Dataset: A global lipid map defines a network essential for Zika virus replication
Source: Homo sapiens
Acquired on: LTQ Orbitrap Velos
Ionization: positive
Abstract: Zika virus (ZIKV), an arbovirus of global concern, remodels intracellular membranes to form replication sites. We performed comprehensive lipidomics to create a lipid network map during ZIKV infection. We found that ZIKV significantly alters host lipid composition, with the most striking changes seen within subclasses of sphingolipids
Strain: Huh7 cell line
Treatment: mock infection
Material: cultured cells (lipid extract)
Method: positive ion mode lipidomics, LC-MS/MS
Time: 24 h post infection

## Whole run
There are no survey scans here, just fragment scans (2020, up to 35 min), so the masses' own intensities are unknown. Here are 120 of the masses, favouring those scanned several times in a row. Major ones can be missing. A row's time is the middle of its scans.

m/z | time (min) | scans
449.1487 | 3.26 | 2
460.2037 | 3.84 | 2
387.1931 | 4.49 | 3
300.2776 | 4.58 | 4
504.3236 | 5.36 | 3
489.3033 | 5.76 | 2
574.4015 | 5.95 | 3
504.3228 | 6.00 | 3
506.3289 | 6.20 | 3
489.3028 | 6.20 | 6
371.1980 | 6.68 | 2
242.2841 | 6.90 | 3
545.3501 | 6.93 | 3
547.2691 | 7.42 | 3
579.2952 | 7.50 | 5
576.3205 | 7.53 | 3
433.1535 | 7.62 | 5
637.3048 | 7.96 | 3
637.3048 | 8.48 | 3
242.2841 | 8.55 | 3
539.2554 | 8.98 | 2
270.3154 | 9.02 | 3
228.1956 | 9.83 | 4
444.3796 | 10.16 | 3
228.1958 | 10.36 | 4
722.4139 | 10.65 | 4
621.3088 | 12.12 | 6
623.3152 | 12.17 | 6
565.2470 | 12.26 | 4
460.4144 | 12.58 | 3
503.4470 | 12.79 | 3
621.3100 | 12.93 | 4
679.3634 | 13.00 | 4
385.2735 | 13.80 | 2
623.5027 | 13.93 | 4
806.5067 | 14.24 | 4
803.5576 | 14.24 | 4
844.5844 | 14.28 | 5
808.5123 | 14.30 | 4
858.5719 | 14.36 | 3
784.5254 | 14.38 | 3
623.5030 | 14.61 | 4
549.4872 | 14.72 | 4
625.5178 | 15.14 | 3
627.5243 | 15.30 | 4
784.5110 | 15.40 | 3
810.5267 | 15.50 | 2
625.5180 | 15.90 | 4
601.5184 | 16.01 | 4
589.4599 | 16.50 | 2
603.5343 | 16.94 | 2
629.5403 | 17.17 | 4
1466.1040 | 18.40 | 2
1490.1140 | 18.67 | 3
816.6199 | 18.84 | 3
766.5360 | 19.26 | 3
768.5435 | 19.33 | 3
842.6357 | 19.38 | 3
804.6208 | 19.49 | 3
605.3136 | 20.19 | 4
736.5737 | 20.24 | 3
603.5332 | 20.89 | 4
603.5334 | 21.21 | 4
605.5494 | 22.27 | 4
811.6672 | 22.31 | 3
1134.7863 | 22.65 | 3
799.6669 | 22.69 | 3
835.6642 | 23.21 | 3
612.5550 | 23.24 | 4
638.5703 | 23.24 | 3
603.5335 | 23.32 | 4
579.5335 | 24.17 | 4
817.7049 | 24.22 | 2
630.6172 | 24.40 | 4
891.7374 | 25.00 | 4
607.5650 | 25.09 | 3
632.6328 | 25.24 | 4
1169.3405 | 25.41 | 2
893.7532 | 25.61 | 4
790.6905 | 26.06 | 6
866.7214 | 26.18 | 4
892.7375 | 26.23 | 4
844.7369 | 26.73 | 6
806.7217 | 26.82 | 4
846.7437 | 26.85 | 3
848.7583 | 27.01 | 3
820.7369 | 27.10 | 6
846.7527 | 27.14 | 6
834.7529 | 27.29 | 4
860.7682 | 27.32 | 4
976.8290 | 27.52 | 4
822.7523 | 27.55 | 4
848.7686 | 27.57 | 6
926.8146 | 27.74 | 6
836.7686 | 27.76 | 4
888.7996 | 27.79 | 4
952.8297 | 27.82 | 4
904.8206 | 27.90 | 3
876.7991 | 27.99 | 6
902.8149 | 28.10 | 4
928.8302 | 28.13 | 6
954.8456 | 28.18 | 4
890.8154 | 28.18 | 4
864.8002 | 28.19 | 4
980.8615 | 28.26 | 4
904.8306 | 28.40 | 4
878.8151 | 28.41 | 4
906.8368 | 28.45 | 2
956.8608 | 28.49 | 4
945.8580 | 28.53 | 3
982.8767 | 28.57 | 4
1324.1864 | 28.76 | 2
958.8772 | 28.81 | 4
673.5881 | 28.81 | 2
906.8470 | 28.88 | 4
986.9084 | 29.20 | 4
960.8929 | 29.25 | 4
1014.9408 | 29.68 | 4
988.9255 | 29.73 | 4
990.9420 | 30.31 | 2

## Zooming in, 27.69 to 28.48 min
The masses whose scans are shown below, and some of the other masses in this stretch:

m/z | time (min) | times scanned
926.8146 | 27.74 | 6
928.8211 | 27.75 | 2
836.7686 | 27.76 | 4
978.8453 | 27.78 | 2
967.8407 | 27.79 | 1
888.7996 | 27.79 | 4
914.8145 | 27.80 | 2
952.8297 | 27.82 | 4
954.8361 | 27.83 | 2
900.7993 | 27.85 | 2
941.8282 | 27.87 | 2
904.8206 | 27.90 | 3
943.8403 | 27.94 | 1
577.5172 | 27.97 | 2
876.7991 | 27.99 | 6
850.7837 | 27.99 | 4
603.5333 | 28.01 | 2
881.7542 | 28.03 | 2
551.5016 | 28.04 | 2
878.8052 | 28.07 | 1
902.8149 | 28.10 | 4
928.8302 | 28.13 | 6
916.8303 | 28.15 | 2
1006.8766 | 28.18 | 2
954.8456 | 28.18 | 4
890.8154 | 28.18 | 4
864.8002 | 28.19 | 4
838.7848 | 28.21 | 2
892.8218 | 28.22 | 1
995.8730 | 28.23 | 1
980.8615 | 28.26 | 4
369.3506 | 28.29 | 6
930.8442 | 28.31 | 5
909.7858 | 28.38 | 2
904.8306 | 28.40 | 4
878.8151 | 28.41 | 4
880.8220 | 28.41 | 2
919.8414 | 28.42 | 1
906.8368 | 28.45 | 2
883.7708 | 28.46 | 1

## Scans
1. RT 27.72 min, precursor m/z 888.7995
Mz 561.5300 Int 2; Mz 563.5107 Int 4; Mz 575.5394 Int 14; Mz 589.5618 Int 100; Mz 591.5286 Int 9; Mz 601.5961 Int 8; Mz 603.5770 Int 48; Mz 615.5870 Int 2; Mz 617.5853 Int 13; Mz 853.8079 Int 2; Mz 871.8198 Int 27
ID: Ion formula C56H106NO6+; adduct and structure open. This scan alone may not settle the call.

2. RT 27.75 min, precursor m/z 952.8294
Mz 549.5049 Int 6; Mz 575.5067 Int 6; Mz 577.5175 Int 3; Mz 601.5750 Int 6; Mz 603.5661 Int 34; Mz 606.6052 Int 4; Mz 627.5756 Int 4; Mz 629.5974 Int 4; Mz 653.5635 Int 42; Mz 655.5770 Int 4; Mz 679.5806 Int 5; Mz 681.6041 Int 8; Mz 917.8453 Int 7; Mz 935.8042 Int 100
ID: Neutral losses: NH3 to 935.8042. Best ion formula, uncertain: C61H110NO6+.

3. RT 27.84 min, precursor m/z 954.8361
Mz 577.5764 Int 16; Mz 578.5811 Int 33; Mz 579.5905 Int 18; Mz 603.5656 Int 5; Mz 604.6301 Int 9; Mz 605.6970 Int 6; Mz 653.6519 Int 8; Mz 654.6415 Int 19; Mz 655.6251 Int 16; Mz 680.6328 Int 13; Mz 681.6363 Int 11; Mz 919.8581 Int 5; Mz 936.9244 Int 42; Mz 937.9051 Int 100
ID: Best ion formula, uncertain: C61H110NO6+. The selected precursor is its M+2 isotope peak.

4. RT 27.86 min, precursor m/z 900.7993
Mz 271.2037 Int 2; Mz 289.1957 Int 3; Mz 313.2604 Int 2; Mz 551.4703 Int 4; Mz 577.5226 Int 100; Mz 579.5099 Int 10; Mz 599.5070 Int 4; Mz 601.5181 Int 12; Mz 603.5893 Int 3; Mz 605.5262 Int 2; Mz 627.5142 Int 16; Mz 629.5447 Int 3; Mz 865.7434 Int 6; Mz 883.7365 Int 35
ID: Ion formula C57H106NO6+; adduct and structure open.

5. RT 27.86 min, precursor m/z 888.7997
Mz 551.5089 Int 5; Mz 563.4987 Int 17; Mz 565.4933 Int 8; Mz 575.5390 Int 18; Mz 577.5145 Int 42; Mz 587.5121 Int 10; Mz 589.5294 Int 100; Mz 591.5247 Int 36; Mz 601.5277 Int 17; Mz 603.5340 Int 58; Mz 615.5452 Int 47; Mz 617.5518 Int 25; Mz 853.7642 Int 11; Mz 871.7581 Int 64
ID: Neutral losses: H2O + NH3 to 853.7642. Ion formula C56H106NO6+; adduct and structure open. This scan alone may not settle the call.

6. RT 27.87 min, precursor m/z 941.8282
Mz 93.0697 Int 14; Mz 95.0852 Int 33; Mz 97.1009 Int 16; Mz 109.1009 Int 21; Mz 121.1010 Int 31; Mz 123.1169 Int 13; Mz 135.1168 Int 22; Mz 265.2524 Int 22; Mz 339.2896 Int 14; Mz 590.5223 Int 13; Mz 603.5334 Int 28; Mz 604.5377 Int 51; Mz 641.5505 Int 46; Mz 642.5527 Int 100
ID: Best ion formula, uncertain: C59H109N2O6+. This ion alone may not settle the call.

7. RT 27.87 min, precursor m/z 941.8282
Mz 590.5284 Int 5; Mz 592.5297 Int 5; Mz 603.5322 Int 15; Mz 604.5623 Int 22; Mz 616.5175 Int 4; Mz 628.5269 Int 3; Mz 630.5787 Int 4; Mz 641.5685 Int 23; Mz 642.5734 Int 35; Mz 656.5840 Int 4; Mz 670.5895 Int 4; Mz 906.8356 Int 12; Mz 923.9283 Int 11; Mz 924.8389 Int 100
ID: Best ion formula, uncertain: C59H109N2O6+. This ion alone may not settle the call. Some main peaks are unassigned, so the spectrum may be mixed.

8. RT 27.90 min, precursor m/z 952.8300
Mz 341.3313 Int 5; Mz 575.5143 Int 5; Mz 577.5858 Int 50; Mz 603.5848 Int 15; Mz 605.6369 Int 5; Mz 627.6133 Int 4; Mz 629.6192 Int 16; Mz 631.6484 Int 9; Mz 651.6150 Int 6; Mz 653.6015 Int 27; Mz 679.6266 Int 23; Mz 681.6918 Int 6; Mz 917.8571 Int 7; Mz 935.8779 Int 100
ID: Best ion formula, uncertain: C61H110NO6+. This scan alone may not settle the call. Some main peaks are unassigned, so the spectrum may be mixed.

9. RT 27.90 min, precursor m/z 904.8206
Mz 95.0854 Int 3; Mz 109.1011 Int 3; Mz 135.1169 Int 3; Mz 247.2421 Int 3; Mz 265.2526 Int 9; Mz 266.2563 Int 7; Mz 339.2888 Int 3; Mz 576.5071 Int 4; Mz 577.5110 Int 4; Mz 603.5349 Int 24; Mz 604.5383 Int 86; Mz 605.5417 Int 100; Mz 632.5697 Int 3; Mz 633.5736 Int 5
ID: Ion formula C57H108NO6+; adduct and structure open. The selected precursor is its M+2 isotope peak.

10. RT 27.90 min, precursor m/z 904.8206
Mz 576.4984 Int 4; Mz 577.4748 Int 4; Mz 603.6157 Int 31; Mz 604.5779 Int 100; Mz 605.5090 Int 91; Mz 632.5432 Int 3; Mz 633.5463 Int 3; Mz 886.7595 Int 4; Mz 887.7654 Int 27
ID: Best ion formula, uncertain: C57H108NO6+. The selected precursor is its M+2 isotope peak.

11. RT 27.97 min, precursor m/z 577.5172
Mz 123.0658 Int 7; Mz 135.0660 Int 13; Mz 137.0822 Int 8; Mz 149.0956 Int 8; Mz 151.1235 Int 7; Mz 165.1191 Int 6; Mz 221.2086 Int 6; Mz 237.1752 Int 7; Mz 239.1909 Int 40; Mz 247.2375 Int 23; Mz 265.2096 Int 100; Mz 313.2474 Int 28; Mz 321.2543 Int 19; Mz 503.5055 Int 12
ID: Best ion formula, uncertain: C37H69O4+. This scan alone may not settle the call. Some main peaks are unassigned, so the spectrum may be mixed.

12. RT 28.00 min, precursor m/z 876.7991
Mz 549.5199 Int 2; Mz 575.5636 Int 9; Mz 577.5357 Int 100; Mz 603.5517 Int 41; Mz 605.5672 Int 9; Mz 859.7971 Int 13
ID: Ion formula C55H106NO6+; adduct and structure open. This scan alone may not settle the call.

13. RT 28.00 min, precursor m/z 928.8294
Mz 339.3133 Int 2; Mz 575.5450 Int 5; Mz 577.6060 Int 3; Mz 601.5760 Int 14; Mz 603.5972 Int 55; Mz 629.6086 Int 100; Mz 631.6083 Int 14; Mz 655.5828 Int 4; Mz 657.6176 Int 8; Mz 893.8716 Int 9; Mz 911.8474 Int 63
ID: Ion formula C59H110NO6+; adduct and structure open. This scan alone may not settle the call.

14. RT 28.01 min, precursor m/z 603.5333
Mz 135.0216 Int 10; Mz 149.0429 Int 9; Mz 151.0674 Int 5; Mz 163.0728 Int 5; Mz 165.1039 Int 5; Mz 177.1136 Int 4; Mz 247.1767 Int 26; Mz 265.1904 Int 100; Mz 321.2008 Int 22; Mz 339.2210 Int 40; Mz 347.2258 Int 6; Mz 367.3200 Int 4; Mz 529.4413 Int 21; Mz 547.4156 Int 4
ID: Best ion formula, uncertain: C39H71O4+. Some main peaks are unassigned, so the spectrum may be mixed.

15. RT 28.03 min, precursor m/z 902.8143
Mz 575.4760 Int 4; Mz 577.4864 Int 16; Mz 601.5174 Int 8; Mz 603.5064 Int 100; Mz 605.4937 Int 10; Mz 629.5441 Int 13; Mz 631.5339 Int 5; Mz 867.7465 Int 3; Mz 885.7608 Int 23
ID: Ion formula C57H108NO6+; adduct and structure open. This scan alone may not settle the call. Some main peaks are unassigned, so the spectrum may be mixed.

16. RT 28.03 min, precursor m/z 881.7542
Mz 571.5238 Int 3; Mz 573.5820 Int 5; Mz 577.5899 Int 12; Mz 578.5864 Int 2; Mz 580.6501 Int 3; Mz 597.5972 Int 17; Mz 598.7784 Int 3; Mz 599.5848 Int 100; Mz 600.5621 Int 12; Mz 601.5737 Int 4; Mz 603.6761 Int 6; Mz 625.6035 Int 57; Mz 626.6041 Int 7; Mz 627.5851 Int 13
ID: Ion formula C55H102NaO6+; adduct and structure open. This scan alone may not settle the call.

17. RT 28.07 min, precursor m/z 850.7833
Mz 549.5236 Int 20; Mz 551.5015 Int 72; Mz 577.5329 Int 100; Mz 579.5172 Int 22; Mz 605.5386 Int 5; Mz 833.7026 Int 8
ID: Assigned product ions: 551.5015 C35H67O4+, 549.5236 C36H69O3+. Best ion formula, uncertain: C53H104NO6+.

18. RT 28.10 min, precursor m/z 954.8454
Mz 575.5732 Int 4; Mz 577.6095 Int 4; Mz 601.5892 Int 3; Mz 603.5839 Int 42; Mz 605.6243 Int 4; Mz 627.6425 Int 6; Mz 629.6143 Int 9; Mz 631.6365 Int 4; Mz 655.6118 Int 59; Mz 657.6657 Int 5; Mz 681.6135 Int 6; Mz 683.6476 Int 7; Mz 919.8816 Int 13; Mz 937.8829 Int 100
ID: Best ion formula, uncertain: C61H112NO6+. This scan alone may not settle the call. Some main peaks are unassigned, so the spectrum may be mixed.

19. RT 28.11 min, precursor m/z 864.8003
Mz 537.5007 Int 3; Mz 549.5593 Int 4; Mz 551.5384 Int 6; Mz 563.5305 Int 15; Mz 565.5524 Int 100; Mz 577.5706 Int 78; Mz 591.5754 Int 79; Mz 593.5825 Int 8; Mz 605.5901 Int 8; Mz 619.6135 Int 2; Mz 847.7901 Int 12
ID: Best ion formula, uncertain: C54H106NO6+.

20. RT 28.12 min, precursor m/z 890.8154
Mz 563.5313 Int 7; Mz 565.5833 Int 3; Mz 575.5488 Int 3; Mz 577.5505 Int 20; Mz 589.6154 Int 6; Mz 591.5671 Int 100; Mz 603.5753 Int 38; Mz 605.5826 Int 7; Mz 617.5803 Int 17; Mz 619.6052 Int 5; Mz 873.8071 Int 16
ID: Best ion formula, uncertain: C56H108NO6+.

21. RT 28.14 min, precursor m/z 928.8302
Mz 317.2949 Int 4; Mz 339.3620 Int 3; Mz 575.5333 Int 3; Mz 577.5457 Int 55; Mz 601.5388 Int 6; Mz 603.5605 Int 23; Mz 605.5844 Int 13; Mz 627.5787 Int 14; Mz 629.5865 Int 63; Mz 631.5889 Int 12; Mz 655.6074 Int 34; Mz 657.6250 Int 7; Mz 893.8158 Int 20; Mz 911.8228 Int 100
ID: Assigned ions: 629.5865 C42H77O3+, 605.5844 C40H77O3+, 601.5388 C36H73O6+. Best ion formula, uncertain: C59H110NO6+.

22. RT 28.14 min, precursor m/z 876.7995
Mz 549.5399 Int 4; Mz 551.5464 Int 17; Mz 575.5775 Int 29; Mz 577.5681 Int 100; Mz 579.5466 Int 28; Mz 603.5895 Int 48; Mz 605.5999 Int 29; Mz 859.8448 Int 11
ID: Ion formula C55H106NO6+; adduct and structure open. This scan alone may not settle the call.

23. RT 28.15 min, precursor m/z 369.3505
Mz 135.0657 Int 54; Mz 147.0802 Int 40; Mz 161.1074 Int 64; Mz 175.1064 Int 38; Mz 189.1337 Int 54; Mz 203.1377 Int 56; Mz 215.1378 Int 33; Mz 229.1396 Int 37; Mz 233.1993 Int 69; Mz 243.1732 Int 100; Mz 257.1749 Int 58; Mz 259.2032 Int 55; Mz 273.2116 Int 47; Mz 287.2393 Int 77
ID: Ion formula C27H45+; adduct and structure open. This scan alone may not settle the call. Some main peaks are unassigned, so the spectrum may be mixed.

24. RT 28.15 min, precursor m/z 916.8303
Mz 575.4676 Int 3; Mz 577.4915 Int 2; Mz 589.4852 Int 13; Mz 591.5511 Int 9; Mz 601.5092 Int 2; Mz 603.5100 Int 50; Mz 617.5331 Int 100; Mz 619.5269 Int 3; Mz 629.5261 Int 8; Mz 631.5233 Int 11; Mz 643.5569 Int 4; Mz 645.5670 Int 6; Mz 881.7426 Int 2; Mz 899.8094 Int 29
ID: Best ion formula, uncertain: C58H110NO6+.

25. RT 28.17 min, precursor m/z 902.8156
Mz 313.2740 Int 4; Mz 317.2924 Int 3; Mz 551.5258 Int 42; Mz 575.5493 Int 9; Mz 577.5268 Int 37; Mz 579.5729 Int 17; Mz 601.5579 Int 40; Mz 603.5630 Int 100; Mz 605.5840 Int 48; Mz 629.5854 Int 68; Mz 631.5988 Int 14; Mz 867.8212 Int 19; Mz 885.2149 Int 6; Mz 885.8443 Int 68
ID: Best ion formula, uncertain: C57H108NO6+.

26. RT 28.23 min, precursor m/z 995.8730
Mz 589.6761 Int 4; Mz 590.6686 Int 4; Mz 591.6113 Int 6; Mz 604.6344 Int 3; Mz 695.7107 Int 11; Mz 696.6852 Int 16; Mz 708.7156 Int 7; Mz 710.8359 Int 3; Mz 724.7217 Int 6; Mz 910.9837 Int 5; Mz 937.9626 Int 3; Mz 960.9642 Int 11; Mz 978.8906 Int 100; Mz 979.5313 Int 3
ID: Best ion formula, uncertain: C63H115N2O6+. This ion alone may not settle the call. Some main peaks are unassigned, so the spectrum may be mixed.

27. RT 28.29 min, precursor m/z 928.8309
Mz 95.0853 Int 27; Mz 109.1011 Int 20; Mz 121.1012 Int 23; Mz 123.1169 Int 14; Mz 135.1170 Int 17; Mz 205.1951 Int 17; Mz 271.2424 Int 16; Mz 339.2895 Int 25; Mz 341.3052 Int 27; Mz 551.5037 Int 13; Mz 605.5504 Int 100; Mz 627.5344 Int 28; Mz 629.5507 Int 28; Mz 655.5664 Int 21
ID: Lipid: TG 56:4 (C59H106O6, [M+NH4]+).

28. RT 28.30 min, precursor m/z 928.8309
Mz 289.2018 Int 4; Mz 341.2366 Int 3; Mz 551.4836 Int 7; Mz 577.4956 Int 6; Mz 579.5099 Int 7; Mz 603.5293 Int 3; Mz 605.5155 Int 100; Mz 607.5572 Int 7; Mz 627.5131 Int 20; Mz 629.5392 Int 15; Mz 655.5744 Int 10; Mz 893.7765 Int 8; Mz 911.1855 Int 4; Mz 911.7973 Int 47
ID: Likely formula C59H106O6 ([M+NH4]+, ion C59H110NO6+). Likely class: Glycerolipids.

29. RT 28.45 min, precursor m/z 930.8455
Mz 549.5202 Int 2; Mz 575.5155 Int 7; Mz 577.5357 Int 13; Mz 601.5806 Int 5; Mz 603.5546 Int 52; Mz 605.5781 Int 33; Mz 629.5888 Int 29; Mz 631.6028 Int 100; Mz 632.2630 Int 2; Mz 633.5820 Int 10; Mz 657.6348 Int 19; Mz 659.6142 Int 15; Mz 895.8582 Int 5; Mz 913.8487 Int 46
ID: Ion formula C59H112NO6+; adduct and structure open. Likely class: Glycerolipids.

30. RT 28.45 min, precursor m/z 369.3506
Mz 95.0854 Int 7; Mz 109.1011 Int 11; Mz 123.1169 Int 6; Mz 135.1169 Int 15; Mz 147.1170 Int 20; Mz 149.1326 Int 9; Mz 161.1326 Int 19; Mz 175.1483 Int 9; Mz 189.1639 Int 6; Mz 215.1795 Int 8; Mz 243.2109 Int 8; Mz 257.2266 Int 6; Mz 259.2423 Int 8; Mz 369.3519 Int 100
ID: Ion formula C27H45+; adduct and structure open.

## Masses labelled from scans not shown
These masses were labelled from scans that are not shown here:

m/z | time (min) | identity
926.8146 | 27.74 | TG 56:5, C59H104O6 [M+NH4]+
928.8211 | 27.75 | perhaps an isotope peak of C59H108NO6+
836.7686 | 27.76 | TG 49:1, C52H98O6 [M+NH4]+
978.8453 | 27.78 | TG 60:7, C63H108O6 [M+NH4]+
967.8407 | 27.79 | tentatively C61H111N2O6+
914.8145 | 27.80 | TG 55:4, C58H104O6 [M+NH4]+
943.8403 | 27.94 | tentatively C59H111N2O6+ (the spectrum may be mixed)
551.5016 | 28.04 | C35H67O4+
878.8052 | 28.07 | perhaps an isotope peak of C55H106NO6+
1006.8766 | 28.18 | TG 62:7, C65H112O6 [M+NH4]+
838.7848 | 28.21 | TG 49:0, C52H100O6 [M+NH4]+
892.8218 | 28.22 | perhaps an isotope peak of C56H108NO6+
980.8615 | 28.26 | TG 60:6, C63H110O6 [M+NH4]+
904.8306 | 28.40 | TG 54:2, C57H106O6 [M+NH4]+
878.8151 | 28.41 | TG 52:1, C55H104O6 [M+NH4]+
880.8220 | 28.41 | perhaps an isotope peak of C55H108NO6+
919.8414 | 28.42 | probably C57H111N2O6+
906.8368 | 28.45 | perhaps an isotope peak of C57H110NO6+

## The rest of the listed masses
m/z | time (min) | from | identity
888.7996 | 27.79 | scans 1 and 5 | probably C56H106NO6+
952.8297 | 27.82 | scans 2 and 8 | tentatively C61H110NO6+
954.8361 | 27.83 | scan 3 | perhaps an isotope peak of C61H110NO6+
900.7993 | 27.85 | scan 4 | probably C57H106NO6+
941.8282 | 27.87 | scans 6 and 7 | tentatively C59H109N2O6+
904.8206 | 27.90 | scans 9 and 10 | perhaps an isotope peak of C57H108NO6+
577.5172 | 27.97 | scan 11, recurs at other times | tentatively C37H69O4+ (the spectrum may be mixed) (perhaps background, or a peak's tail)
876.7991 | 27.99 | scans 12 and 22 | probably C55H106NO6+
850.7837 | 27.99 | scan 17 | tentatively C53H104NO6+
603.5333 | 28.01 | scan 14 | tentatively C39H71O4+ (the spectrum may be mixed)
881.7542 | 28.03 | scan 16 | probably C55H102NaO6+
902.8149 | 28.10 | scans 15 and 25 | probably C57H108NO6+ (the spectrum may be mixed)
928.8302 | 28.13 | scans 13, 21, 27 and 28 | TG 56:4, C59H106O6 [M+NH4]+
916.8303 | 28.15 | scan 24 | tentatively C58H110NO6+
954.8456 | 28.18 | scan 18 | tentatively C61H112NO6+ (the spectrum may be mixed)
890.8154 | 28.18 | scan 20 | tentatively C56H108NO6+
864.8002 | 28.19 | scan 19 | tentatively C54H106NO6+
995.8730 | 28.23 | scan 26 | tentatively C63H115N2O6+ (the spectrum may be mixed)
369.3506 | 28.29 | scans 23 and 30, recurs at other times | probably C27H45+ (the spectrum may be mixed) (perhaps background, or a peak's tail)
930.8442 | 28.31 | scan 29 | C59H112NO6+
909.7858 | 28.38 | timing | probably [M+Na]+ of the molecule that gives 904.8306 (TG 54:2)
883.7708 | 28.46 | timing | probably [M+Na]+ of the molecule that gives 878.8151 (TG 52:1)

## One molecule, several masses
- At 28.40 min, 2 masses probably come from one molecule, TG 54:2 (C57H106O6): 904.8306 [M+NH4]+ and 909.7858 [M+Na]+.
- At 28.41 min, 2 masses probably come from one molecule, TG 52:1 (C55H104O6): 878.8151 [M+NH4]+ and 883.7708 [M+Na]+.